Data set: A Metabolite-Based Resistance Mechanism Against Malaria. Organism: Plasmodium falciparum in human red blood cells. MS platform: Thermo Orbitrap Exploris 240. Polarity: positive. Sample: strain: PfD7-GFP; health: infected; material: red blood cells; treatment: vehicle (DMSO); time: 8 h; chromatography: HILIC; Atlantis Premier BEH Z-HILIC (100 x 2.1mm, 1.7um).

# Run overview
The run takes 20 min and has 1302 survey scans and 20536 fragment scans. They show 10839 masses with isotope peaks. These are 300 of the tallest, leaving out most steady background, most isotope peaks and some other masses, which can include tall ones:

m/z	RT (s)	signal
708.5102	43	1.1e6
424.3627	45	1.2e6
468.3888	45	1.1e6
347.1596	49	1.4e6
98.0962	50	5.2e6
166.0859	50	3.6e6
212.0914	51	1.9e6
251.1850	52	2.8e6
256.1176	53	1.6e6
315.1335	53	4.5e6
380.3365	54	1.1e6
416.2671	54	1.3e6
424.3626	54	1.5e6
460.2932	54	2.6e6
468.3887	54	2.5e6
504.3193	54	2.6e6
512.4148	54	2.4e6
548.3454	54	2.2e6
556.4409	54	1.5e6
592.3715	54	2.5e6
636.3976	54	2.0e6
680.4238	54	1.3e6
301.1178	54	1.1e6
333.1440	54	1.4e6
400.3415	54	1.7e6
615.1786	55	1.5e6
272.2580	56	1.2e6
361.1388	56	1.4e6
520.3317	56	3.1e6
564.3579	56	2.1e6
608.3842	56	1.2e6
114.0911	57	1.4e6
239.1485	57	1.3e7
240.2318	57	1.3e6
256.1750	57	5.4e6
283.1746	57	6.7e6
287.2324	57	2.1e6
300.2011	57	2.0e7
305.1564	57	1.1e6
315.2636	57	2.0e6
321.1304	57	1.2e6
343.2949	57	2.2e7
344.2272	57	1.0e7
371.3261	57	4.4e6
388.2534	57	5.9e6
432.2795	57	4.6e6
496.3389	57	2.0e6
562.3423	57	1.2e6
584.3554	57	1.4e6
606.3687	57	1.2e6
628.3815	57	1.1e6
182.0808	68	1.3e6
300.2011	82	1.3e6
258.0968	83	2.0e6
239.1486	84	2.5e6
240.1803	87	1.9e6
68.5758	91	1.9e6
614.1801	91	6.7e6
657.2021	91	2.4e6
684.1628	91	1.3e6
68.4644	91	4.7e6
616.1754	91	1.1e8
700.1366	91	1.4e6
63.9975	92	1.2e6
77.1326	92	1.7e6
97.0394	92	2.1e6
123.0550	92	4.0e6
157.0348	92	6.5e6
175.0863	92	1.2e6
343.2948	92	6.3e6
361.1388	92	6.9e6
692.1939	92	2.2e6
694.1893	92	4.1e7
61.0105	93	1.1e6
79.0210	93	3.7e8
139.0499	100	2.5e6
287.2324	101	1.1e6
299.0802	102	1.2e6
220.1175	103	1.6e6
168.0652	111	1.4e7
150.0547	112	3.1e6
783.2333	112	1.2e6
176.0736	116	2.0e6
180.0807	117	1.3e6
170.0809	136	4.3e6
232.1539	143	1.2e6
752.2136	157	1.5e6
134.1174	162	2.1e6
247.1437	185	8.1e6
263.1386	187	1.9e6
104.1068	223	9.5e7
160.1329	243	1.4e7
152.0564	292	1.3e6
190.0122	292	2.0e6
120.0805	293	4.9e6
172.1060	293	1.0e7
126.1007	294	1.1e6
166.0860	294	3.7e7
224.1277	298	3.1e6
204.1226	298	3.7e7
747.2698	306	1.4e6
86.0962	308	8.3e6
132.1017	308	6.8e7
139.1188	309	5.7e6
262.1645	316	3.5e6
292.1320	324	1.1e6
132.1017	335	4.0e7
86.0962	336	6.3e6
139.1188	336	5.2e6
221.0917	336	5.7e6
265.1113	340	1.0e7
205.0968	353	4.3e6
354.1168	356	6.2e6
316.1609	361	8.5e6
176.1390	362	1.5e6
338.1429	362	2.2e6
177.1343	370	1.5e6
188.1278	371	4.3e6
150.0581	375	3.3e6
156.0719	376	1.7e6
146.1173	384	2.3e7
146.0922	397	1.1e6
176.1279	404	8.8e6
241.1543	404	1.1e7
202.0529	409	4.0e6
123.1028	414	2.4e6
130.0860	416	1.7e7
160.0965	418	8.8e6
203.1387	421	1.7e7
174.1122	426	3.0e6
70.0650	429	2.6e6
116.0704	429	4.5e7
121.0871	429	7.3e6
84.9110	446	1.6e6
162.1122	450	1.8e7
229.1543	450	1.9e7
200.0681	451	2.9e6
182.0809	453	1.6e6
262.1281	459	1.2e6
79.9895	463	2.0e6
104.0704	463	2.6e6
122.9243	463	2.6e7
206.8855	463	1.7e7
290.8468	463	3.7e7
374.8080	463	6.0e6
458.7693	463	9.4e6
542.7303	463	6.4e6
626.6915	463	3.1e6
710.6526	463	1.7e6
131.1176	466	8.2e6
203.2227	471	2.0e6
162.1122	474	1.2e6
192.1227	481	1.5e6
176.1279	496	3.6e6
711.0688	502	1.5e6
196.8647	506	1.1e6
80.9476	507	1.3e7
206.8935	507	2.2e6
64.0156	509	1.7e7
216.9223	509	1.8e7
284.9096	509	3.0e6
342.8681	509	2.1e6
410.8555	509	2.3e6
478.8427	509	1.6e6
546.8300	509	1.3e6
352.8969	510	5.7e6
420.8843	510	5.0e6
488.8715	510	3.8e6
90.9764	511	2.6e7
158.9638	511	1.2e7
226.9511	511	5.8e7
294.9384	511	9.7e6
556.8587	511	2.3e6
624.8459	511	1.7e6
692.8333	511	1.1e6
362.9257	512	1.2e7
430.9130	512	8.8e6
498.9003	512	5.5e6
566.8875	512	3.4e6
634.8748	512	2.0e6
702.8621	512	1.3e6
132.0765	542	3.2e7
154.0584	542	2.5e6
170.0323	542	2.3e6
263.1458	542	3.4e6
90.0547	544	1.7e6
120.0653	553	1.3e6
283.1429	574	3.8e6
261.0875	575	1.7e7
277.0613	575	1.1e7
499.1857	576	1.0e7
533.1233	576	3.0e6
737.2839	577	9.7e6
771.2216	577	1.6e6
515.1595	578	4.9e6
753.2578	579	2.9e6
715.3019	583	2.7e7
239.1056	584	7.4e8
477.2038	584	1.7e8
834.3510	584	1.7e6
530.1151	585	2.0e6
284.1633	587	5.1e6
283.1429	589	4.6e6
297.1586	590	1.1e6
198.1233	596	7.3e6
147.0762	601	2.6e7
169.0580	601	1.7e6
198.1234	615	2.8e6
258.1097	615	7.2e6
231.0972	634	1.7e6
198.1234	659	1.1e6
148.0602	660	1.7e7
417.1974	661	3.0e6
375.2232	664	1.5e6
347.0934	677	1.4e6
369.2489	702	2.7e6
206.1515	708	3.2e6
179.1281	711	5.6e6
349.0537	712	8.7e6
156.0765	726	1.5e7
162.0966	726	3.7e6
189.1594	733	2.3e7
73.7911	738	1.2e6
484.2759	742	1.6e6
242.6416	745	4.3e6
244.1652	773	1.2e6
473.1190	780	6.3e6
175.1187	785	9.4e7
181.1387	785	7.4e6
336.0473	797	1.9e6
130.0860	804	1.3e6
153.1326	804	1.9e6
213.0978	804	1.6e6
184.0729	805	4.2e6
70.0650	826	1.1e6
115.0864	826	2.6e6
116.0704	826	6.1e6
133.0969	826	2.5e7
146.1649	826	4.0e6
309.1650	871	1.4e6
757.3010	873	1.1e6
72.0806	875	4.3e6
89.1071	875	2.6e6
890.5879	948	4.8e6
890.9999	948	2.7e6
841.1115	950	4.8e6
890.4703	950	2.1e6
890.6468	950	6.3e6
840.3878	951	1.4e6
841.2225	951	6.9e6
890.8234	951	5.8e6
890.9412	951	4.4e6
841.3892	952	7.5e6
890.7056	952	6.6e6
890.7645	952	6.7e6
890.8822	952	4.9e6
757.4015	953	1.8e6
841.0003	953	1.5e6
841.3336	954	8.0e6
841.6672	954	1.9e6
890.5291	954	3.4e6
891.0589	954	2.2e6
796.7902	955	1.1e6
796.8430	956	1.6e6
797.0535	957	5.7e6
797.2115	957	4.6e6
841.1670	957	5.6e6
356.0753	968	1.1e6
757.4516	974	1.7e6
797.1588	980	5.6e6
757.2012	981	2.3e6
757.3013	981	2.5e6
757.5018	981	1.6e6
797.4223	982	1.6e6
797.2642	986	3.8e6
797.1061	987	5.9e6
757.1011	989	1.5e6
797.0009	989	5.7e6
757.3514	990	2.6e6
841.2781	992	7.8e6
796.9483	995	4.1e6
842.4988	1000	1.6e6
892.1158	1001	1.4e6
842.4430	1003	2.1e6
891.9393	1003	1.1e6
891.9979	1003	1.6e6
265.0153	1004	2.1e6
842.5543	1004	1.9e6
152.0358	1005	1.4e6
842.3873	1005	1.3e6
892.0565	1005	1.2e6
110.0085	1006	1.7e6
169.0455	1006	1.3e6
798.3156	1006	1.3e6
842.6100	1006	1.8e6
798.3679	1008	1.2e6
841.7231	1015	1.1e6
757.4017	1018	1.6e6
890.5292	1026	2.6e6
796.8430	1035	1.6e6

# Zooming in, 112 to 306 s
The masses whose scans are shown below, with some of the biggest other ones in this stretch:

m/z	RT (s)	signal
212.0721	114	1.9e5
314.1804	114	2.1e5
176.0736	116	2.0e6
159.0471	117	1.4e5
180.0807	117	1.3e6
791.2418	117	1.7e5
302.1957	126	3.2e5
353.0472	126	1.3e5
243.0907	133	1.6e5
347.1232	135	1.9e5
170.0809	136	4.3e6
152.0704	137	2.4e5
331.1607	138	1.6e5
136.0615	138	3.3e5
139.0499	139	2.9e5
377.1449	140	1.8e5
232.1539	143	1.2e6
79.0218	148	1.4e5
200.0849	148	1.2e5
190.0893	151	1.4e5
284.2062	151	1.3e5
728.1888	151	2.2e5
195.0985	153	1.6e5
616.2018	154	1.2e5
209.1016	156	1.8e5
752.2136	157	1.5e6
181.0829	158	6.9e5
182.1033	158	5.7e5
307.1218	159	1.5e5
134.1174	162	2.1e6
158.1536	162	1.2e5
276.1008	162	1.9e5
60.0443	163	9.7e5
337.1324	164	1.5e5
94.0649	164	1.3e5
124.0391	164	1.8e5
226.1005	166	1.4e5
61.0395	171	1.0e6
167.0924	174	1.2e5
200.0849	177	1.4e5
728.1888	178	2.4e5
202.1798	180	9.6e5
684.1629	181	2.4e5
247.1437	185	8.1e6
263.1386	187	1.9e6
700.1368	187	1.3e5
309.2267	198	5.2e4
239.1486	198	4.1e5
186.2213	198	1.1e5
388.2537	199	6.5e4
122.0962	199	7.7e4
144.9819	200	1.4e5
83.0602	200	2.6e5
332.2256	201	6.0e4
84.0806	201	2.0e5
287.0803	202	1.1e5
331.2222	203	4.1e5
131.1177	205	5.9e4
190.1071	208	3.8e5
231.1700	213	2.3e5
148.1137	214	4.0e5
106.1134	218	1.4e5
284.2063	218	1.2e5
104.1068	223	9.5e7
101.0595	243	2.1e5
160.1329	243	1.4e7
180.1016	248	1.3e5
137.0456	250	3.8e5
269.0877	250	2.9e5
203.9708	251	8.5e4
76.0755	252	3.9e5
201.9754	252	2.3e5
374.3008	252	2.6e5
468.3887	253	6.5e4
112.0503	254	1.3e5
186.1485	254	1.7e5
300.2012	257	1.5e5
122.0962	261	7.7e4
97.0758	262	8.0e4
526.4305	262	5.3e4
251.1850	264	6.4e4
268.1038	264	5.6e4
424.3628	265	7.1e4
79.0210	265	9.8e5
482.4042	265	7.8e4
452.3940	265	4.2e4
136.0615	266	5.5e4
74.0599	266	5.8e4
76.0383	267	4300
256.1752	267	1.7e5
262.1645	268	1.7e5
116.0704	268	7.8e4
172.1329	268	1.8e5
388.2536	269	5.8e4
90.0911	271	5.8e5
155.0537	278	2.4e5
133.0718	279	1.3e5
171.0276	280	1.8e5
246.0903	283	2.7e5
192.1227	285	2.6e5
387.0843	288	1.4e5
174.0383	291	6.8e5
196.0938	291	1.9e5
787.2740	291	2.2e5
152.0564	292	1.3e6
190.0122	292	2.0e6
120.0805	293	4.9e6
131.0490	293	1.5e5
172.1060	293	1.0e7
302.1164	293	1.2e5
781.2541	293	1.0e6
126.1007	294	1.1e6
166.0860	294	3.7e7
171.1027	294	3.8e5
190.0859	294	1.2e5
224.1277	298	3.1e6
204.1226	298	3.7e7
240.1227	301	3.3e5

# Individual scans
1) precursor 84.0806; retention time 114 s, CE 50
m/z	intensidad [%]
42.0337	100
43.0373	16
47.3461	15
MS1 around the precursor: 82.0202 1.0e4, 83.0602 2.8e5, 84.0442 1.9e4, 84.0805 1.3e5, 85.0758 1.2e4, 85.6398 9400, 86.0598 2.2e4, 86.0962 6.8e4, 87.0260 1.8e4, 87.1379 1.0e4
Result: Ion formula C5H10N+; adduct and structure open. Possibly formed in the source. (p = 0.98).
Annotated peaks:
42.0337 C2H4N+ loss of C3H6

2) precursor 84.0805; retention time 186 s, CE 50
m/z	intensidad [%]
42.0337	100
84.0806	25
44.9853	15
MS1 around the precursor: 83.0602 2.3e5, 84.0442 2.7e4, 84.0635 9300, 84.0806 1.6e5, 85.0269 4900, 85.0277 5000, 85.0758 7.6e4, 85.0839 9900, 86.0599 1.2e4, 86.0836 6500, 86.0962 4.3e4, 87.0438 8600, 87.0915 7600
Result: Likely formula C5H9N ([M+H]+, ion C5H10N+). A better scan would help confirm this. (p = 0.78).
Ranked candidates for C5H9N [M+H]+:
0.29 Pentanenitrile, CCCCC#N
0.71 something else
Annotated peaks:
42.0337 C2H4N+ loss of C3H6
84.0806 C5H10N+ (precursor)

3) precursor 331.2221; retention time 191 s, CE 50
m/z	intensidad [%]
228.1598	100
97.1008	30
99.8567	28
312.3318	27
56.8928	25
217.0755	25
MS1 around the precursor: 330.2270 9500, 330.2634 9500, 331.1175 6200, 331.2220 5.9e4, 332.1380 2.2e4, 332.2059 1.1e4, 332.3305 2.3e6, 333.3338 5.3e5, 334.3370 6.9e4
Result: Ion formula C16H31N2O5+; adduct and structure open. A better scan would help confirm this. (p = 0.94).
Annotated peaks:
97.1008 C7H13+
228.1598 C12H22NO3+

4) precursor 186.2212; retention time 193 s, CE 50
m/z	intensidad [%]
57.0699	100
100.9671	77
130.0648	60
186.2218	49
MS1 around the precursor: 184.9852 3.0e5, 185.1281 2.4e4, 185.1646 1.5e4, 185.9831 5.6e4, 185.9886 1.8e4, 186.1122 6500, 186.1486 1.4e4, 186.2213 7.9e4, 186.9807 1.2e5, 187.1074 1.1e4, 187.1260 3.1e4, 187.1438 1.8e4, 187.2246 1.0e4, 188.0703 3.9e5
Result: Ion formula C12H28N+; adduct and structure open. The spectrum may be mixed.

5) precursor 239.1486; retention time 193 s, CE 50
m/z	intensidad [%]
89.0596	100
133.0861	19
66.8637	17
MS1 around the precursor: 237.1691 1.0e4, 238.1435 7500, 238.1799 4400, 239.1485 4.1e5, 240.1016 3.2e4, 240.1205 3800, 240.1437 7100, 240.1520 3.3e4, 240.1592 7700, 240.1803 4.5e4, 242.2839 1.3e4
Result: Ion formula C10H23O6+; adduct and structure open. A better scan would help confirm this. (p = 0.96).
Ranked candidates for C10H22O6 [M+H]+:
0.47 pentaethylene glycol, OCCOCCOCCOCCOCCO
0.53 something else
Annotated peaks:
89.0596 C4H9O2+
133.0861 C6H13O3+

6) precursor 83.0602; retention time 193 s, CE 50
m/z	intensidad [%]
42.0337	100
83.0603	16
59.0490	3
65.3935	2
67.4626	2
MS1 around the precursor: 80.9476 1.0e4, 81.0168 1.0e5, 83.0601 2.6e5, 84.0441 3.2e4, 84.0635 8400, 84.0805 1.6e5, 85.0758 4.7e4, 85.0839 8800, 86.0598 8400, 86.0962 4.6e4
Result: Ion formula C4H7N2+; adduct and structure open. (p = 0.99).
Annotated peaks:
42.0337 C2H4N+ loss of C2H3N
83.0603 C4H7N2+ (precursor)

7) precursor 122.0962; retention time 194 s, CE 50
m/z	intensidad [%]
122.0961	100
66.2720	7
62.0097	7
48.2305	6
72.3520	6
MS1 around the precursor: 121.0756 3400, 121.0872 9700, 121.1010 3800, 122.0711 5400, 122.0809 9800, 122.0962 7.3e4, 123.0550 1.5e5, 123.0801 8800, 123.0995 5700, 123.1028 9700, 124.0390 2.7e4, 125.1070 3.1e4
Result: Ion formula C8H12N+; adduct and structure open. A better scan would help confirm this.

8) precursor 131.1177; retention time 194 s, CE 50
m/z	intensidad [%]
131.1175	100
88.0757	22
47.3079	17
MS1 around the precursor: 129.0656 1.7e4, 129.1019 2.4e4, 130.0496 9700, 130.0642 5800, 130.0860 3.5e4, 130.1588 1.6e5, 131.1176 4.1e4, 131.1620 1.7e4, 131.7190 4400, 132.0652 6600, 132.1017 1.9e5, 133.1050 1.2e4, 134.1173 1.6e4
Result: Likely formula C6H14N2O ([M+H]+, ion C6H15N2O+). A better scan would help confirm this. (p = 0.84).
Annotated peaks:
88.0757 C4H10NO+ loss of C2H5N
131.1175 C6H15N2O+ (precursor)

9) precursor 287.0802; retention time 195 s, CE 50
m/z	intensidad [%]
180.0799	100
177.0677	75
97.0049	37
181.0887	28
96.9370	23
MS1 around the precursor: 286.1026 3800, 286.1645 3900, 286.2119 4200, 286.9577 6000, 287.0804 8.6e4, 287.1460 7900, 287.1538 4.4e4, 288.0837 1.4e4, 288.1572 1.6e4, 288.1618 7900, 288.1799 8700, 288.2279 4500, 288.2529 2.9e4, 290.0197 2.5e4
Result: Tentative composition C9H21O6P2+. A better scan would help confirm this. Much of the strong signal is not assigned to this ion.

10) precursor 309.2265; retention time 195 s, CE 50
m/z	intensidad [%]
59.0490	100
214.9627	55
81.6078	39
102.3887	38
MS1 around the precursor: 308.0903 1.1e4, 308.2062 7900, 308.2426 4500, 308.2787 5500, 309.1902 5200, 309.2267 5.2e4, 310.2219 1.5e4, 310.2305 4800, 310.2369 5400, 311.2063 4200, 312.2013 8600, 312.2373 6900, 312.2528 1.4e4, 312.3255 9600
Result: Ion formula C15H33O6+; adduct and structure open. A better scan would help confirm this. Much of the strong signal is not assigned to this ion.

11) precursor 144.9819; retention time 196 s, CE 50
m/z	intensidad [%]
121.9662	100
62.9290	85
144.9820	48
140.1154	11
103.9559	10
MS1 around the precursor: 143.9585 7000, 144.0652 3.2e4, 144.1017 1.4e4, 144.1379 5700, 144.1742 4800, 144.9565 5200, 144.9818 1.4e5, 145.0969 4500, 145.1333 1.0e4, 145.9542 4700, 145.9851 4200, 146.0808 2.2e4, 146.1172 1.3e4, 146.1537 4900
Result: Reads as inorganic or metal-containing ion. (p = 0.80)

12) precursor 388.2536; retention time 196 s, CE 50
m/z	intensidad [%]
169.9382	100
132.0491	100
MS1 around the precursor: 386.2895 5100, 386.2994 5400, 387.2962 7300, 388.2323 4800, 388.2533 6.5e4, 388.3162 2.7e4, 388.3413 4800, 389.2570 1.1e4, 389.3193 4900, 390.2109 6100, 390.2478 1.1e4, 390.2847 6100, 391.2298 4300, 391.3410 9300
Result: Tentative composition C16H38NO9+. A better scan would help confirm this. Much of the strong signal is not assigned to this ion.

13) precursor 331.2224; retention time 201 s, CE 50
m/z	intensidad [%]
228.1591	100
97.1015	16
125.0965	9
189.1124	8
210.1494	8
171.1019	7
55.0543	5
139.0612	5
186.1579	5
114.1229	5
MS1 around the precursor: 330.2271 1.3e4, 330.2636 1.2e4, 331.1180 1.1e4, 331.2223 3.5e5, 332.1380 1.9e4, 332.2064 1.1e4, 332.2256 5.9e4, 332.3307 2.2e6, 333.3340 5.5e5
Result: Ion formula C16H31N2O5+; adduct and structure open. (p = 0.95).
Annotated peaks:
55.0543 C4H7+
97.1015 C7H13+
125.0965 C8H13O+
171.1019 C9H15O3+
189.1124 C9H17O4+
210.1494 C12H20NO2+
228.1591 C12H22NO3+

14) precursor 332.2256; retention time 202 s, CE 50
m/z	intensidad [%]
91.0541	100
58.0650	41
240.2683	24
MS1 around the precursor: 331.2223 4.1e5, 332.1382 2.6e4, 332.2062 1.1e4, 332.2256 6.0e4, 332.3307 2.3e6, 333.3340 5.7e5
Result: Ion formula C16H31N2O5+; adduct and structure open. The selected precursor is its M+1 isotope peak. (p = 0.94) The spectrum may be mixed.

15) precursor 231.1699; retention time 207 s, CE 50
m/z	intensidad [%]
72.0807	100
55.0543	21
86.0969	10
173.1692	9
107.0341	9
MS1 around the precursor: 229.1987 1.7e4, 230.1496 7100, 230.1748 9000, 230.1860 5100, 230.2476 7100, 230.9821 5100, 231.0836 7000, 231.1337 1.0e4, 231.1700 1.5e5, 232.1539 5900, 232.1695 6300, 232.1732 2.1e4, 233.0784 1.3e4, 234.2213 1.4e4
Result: Likely formula C11H22N2O3 ([M+H]+, ion C11H23N2O3+). (p = 0.99).
Ranked candidates for C11H22N2O3 [M+H]+:
0.08 Valylleucine, CC(C)CC(NC(=O)C(N)C(C)C)C(=O)O
0.05 ValylIsoleucine, CCC(C)C(NC(=O)C(N)C(C)C)C(=O)O
0.87 something else
Annotated peaks:
55.0543 C4H7+
72.0807 C4H10N+
86.0969 C5H12N+

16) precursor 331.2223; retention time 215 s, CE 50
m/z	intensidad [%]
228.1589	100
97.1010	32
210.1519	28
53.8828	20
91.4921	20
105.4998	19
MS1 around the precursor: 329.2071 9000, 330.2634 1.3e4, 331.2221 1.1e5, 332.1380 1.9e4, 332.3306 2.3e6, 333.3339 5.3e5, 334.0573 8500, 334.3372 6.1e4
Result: Ion formula C16H31N2O5+; adduct and structure open. A better scan would help confirm this. (p = 0.94).
Annotated peaks:
97.1010 C7H13+
228.1589 C12H22NO3+

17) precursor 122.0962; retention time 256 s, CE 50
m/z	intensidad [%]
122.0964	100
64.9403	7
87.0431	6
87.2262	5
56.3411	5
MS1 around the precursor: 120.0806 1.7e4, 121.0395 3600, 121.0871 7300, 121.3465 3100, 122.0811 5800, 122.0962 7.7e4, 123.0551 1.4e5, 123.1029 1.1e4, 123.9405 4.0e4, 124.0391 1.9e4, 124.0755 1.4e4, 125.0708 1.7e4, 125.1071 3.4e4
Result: Ion formula C8H12N+; adduct and structure open. A better scan would help confirm this.

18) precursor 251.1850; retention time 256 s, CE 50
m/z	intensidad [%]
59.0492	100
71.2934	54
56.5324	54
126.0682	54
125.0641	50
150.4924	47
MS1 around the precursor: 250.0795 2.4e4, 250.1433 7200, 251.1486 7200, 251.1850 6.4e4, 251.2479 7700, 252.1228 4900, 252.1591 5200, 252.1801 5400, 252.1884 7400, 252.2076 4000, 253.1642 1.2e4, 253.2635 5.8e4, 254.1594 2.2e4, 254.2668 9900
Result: Ion formula C12H27O5+; adduct and structure open. A better scan would help confirm this. Much of the strong signal is not assigned to this ion.

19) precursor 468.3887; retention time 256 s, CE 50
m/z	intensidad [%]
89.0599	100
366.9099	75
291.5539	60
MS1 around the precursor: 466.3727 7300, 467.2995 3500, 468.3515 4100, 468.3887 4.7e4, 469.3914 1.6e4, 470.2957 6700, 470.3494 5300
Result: Ion formula C24H54NO7+; adduct and structure open. A better scan would help confirm this. Much of the strong signal is not assigned to this ion.

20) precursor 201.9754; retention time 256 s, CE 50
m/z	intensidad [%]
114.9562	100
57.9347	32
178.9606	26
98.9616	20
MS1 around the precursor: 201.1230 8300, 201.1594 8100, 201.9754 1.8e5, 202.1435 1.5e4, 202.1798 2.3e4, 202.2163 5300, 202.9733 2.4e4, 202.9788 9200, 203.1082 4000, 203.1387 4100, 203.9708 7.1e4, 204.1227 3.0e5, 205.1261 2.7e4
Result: Reads as inorganic or metal-containing ion. (p = 0.80)

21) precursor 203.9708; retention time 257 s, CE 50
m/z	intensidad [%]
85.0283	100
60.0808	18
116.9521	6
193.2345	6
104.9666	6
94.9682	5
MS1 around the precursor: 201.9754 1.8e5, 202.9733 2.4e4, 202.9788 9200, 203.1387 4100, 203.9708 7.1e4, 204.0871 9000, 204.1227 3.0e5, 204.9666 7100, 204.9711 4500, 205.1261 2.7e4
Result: Unknown. The spectrum may be mixed.

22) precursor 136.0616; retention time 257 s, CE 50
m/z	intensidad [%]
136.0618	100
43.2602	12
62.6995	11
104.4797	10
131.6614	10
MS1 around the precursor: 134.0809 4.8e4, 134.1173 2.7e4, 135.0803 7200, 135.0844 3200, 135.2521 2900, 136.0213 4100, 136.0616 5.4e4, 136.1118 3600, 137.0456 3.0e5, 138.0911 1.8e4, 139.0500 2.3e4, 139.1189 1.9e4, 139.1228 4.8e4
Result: Ion formula C5H6N5+; adduct and structure open. A better scan would help confirm this.

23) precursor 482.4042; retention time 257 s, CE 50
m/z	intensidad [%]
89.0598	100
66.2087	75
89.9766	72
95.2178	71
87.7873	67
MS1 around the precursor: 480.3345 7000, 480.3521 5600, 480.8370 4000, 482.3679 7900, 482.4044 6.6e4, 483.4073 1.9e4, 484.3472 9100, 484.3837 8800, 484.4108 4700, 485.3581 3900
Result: Tentative composition C25H56NO7+. A better scan would help confirm this. Much of the strong signal is not assigned to this ion.

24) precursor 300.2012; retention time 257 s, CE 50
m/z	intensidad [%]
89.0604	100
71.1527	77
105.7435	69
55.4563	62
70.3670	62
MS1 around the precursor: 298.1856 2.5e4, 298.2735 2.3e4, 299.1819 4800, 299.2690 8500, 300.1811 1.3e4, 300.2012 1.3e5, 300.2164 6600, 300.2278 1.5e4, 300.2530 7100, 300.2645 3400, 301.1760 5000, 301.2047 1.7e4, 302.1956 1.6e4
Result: Tentative composition C12H30NO7+. A better scan would help confirm this. Much of the strong signal is not assigned to this ion.

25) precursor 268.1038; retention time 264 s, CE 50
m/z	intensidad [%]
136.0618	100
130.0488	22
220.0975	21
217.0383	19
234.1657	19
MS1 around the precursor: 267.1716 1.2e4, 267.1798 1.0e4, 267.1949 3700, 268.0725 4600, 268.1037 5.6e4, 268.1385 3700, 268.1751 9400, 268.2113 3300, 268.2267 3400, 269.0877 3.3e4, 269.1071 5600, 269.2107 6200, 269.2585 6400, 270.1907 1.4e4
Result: Tentative composition C10H14N5O4+. (p = 0.77).
Ranked candidates for C10H13N5O4 [M+H]+:
0.16 2-(hydroxymethyl)-5-(2-imino-1H-purin-9-yl)oxolane-3,4-diol, N=c1nc2c(c[nH]1)ncn2C1OC(CO)C(O)C1O
0.04 2-(6-aminopurin-9-yl)oxane-3,4,5-triol, Nc1ncnc2c1ncn2C1OCC(O)C(O)C1O
0.03 Adenosine, Nc1ncnc2c1ncn2C1OC(CO)C(O)C1O
0.77 something else
Annotated peaks:
136.0618 C5H6N5+

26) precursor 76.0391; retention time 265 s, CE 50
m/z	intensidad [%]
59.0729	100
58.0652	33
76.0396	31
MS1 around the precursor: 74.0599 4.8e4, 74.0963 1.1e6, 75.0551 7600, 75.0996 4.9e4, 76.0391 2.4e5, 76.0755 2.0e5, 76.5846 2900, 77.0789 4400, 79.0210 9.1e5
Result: Ion formula C2H6NO2+; adduct and structure open.

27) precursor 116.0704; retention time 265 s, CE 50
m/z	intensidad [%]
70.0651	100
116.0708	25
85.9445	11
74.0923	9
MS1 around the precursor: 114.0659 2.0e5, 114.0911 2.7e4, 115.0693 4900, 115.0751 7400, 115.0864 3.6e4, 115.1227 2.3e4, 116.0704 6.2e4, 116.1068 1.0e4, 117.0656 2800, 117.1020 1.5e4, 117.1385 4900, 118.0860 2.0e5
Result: Likely formula C5H9NO2 ([M+H]+, ion C5H10NO2+). (p = 0.83).
Ranked candidates for C5H9NO2 [M+H]+:
0.36 Proline, O=C(O)C1CCCN1
0.64 something else
Annotated peaks:
70.0651 C4H8N+ loss of CH2O2
116.0708 C5H10NO2+ (precursor)

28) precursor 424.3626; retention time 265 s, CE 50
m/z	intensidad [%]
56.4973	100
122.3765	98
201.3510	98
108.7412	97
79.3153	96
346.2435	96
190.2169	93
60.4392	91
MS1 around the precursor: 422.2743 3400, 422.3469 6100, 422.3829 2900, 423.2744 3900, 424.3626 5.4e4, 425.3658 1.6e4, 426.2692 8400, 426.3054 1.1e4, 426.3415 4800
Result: Tentative composition C22H50NO6+. A better scan would help confirm this. Much of the strong signal is not assigned to this ion.

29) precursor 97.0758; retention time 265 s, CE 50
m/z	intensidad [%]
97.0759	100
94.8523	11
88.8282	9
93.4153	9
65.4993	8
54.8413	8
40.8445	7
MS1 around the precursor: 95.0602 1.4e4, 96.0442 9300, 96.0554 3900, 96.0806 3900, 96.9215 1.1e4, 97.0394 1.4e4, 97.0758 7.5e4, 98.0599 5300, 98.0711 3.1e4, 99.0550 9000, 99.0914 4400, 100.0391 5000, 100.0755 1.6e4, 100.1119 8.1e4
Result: Tentative composition C5H9N2+. A better scan would help confirm this.

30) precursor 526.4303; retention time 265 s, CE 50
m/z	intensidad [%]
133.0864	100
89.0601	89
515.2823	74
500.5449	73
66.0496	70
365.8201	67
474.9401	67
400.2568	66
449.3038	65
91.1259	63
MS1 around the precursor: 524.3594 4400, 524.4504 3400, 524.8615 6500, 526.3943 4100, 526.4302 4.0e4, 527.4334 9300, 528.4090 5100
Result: Tentative composition C27H60NO8+. A better scan would help confirm this. Much of the strong signal is not assigned to this ion.

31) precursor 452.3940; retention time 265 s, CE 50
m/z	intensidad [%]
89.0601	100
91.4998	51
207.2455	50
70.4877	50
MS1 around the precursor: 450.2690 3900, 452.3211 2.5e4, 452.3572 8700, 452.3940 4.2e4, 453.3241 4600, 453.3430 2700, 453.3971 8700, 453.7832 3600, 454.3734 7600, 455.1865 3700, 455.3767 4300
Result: Tentative composition C24H54NO6+. A better scan would help confirm this. Much of the strong signal is not assigned to this ion.

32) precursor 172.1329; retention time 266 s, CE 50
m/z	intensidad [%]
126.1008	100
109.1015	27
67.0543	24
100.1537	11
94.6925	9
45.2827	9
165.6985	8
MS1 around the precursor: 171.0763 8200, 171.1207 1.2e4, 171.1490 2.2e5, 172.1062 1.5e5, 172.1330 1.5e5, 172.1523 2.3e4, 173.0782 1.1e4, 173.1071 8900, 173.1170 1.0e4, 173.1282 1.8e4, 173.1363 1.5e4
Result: Ion formula C9H18NO2+; adduct and structure open. Much of the strong signal is not assigned to this ion. The spectrum may be mixed.

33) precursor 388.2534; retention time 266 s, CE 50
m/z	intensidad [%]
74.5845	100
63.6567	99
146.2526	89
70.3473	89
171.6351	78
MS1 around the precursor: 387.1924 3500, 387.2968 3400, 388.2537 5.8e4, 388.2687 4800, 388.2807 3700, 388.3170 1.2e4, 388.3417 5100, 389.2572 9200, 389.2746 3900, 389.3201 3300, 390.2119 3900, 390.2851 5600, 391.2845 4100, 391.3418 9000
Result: Tentative composition C16H38NO9+. A better scan would help confirm this. Much of the strong signal is not assigned to this ion.

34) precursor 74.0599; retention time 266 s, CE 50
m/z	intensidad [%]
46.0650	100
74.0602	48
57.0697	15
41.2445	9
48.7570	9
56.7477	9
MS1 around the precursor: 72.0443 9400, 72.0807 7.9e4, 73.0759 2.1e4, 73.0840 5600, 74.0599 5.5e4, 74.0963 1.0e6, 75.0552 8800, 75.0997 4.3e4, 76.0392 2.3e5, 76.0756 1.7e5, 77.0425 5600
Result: Likely formula C3H7NO ([M+H]+, ion C3H8NO+). (p = 0.98) The spectrum may be mixed.
Ranked candidates for C3H7NO [M+H]+:
0.49 Dimethylformamide, CN(C)C=O
0.11 N-Methylacetamide, CNC(C)=O
0.40 something else
Annotated peaks:
46.0650 C2H8N+ loss of CO
74.0602 C3H8NO+ (precursor)

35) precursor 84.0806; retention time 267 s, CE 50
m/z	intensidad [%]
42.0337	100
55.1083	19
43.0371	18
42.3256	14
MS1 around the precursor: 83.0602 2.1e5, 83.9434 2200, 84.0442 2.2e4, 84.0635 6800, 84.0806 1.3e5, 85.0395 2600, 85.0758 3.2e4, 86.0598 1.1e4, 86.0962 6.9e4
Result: Ion formula C5H10N+; adduct and structure open. Possibly formed in the source. (p = 0.98).
Annotated peaks:
42.0337 C2H4N+ loss of C3H6

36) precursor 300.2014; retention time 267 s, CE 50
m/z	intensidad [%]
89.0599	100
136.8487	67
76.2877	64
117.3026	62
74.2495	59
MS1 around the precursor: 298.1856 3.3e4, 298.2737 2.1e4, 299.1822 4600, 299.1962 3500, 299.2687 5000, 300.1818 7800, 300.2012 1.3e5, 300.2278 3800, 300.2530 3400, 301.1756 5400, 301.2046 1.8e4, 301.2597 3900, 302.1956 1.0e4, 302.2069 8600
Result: Tentative composition C12H30NO7+. A better scan would help confirm this. Much of the strong signal is not assigned to this ion.

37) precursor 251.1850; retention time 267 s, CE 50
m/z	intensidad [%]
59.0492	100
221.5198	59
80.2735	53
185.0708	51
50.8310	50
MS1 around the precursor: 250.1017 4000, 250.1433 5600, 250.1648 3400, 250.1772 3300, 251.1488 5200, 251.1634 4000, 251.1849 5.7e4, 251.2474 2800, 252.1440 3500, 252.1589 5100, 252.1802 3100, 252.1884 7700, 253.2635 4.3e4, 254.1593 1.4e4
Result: Tentative composition C12H27O5+. A better scan would help confirm this. Much of the strong signal is not assigned to this ion.

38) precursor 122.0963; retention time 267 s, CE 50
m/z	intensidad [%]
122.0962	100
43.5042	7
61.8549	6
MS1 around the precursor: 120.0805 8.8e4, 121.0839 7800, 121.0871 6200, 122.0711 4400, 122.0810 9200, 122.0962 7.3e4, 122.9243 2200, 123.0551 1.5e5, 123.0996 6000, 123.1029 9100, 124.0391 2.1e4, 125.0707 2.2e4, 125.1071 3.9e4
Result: Ion formula C8H12N+; adduct and structure open. A better scan would help confirm this.

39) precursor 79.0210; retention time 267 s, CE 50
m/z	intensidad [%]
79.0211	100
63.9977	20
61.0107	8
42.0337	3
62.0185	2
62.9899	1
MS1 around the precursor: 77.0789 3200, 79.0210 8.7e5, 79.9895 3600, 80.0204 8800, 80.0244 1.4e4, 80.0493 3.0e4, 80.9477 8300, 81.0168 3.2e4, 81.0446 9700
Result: Likely Dimethyl sulfoxide, C[S+](C)[O-] (C2H6OS, [M+H]+). (p = 0.89).
Ranked candidates for C2H6OS [M+H]+:
0.89 Dimethyl sulfoxide, C[S+](C)[O-]
0.11 something else
Annotated peaks:
61.0107 C2H5S+ loss of H2O
62.9899 CH3OS+ loss of CH4
79.0211 C2H7OS+ (precursor)

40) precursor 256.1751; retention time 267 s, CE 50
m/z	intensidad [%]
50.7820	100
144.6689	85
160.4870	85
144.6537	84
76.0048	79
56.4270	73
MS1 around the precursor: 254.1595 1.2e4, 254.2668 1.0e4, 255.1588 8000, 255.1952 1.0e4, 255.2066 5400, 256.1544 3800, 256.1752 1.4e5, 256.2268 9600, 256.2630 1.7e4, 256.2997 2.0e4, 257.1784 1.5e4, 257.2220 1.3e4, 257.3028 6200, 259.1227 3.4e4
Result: Ion formula C10H26NO6+; adduct and structure open. Another ion of the same compound would help confirm this. Much of the strong signal is not assigned to this ion.

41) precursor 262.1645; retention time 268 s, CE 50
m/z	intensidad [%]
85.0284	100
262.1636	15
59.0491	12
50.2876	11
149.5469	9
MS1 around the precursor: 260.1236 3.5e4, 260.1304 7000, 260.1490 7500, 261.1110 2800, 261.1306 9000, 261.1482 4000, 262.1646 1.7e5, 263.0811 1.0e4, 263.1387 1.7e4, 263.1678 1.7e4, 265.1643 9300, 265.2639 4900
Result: Ion formula C12H24NO5+; adduct and structure open. (p = 0.99).
Annotated peaks:
59.0491 C3H7O+
85.0284 C4H5O2+
262.1636 C12H24NO5+ (precursor)

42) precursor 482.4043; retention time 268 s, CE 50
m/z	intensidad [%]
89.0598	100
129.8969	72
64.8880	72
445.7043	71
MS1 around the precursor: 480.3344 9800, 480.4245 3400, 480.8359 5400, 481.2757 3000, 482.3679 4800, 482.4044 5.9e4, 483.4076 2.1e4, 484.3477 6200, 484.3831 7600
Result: Ion formula C25H56NO7+; adduct and structure open. A better scan would help confirm this. Much of the strong signal is not assigned to this ion.

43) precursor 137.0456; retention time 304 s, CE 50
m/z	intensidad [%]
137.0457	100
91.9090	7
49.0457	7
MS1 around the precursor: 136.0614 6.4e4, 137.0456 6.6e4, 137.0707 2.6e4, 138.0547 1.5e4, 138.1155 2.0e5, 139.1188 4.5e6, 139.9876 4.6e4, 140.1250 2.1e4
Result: Tentative composition C5H5N4O+. A better scan would help confirm this.

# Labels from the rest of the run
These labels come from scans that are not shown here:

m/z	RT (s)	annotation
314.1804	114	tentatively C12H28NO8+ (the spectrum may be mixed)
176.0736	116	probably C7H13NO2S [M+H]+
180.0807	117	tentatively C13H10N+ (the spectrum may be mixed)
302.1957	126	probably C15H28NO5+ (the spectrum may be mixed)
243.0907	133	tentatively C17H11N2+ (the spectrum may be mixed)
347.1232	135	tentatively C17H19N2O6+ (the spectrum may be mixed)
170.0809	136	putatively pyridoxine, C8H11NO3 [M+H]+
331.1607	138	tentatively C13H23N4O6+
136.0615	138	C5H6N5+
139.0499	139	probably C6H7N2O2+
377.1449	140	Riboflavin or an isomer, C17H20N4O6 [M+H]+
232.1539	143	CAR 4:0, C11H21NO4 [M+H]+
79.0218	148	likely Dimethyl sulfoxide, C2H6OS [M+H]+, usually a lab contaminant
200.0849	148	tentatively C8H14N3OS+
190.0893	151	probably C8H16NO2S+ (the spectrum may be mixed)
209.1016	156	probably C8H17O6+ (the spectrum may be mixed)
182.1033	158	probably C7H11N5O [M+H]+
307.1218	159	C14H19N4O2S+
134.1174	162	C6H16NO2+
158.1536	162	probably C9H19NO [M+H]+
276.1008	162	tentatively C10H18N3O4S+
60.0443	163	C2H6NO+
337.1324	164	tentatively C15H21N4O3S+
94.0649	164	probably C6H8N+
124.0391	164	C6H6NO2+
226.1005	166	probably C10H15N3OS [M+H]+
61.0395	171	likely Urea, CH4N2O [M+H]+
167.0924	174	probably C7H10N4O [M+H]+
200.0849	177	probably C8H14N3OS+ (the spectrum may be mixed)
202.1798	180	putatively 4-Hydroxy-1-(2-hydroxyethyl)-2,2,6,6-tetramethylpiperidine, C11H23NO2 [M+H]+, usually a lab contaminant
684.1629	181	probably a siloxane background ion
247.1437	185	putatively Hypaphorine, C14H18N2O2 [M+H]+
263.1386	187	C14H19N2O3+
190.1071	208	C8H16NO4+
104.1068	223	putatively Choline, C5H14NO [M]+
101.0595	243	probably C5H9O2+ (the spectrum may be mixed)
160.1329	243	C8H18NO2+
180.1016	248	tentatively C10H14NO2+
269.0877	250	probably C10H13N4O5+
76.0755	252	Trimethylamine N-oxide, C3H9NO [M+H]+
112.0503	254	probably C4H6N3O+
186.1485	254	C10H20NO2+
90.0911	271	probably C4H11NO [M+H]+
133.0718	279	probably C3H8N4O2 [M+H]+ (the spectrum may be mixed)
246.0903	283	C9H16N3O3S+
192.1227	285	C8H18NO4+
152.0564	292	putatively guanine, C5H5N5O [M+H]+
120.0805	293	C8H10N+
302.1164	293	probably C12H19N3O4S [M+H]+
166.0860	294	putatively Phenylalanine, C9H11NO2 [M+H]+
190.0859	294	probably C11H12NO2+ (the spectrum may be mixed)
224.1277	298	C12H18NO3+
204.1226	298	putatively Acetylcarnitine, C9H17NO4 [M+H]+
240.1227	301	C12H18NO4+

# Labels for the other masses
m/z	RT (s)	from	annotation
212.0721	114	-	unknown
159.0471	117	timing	probably [M+H-NH3]+ of the molecule that gives 176.0736 (C7H13NO2S)
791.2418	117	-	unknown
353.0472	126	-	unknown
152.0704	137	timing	probably [M+H-H2O]+ of the molecule that gives 170.0809 (putatively pyridoxine)
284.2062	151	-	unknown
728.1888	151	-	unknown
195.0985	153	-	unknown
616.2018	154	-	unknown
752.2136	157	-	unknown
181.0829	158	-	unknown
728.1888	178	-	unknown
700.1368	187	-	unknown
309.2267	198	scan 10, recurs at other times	probably C15H33O6+ (the spectrum may be mixed) (perhaps background, or a peak's tail)
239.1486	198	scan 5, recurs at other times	probably C10H23O6+ (perhaps background, or a peak's tail)
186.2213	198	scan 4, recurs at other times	probably C12H28N+ (the spectrum may be mixed) (perhaps background, or a peak's tail)
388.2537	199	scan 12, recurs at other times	tentatively C16H38NO9+ (the spectrum may be mixed) (perhaps background, or a peak's tail)
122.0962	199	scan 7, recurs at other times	probably C8H12N+ (perhaps background, or a peak's tail)
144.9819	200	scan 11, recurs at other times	probably an inorganic or metal-containing ion (perhaps background, or a peak's tail)
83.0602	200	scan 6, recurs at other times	C4H7N2+ (perhaps background, or a peak's tail)
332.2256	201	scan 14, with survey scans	probably an isotope peak of 331.2222
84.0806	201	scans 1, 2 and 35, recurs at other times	probably C5H9N [M+H]+ (perhaps background, or a peak's tail)
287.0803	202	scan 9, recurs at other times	tentatively C9H21O6P2+ (the spectrum may be mixed) (perhaps background, or a peak's tail)
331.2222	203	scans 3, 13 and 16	probably C16H31N2O5+
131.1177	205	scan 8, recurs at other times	probably C6H14N2O [M+H]+ (perhaps background, or a peak's tail)
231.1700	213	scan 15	probably C11H22N2O3 [M+H]+
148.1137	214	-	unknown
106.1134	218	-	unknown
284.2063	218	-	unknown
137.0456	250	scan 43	tentatively C5H5N4O+
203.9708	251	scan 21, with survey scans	probably an isotope peak of 201.9754
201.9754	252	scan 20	probably an inorganic or metal-containing ion
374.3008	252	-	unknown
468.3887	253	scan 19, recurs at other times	probably C24H54NO7+ (the spectrum may be mixed) (perhaps background, or a peak's tail)
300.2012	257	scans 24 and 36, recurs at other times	tentatively C12H30NO7+ (the spectrum may be mixed) (perhaps background, or a peak's tail)
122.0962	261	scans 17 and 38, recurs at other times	probably C8H12N+ (perhaps background, or a peak's tail)
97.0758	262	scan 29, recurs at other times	tentatively C5H9N2+ (perhaps background, or a peak's tail)
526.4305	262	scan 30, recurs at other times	tentatively C27H60NO8+ (the spectrum may be mixed) (perhaps background, or a peak's tail)
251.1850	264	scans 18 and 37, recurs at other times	probably C12H27O5+ (the spectrum may be mixed) (perhaps background, or a peak's tail)
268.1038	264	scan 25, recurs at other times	tentatively C10H14N5O4+ (perhaps background, or a peak's tail)
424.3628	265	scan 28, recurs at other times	tentatively C22H50NO6+ (the spectrum may be mixed) (perhaps background, or a peak's tail)
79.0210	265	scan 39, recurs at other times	likely Dimethyl sulfoxide, C2H6OS [M+H]+, usually a lab contaminant (perhaps background, or a peak's tail)
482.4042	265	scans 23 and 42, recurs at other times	tentatively C25H56NO7+ (the spectrum may be mixed) (perhaps background, or a peak's tail)
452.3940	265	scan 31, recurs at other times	tentatively C24H54NO6+ (the spectrum may be mixed) (perhaps background, or a peak's tail)
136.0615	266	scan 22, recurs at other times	probably C5H6N5+ (perhaps background, or a peak's tail)
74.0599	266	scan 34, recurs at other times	probably C3H7NO [M+H]+ (the spectrum may be mixed) (perhaps background, or a peak's tail)
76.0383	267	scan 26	probably C2H6NO2+
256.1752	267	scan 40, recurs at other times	probably C10H26NO6+ (the spectrum may be mixed) (perhaps background, or a peak's tail)
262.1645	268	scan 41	C12H24NO5+
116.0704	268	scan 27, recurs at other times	probably C5H9NO2 [M+H]+ (perhaps background, or a peak's tail)
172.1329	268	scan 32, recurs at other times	probably C9H18NO2+ (the spectrum may be mixed) (perhaps background, or a peak's tail)
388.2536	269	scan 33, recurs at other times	tentatively C16H38NO9+ (the spectrum may be mixed) (perhaps background, or a peak's tail)
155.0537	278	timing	probably [M+Na]+ of the molecule that gives 133.0718 (C3H8N4O2)
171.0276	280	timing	probably [M+K]+ of the molecule that gives 133.0718 (C3H8N4O2)
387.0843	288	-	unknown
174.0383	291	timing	probably [M+Na]+ of the molecule that gives 152.0564 (putatively guanine)
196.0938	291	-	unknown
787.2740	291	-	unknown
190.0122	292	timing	probably [M+K]+ of the molecule that gives 152.0564 (putatively guanine)
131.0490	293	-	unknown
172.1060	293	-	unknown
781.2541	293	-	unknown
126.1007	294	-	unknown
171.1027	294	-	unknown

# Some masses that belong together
- At 116 s, 2 masses probably come from one molecule, C7H13NO2S: 176.0736 [M+H]+ and 159.0471 [M+H-NH3]+.
- At 136 s, 2 masses probably come from one molecule, putatively pyridoxine (C8H11NO3): 170.0809 [M+H]+ and 152.0704 [M+H-H2O]+.
- At 279 s, 3 masses probably come from one molecule, C3H8N4O2: 133.0718 [M+H]+, 155.0537 [M+Na]+ and 171.0276 [M+K]+.
- At 292 s, 3 masses probably come from one molecule, putatively guanine (C5H5N5O): 152.0564 [M+H]+, 174.0383 [M+Na]+ and 190.0122 [M+K]+.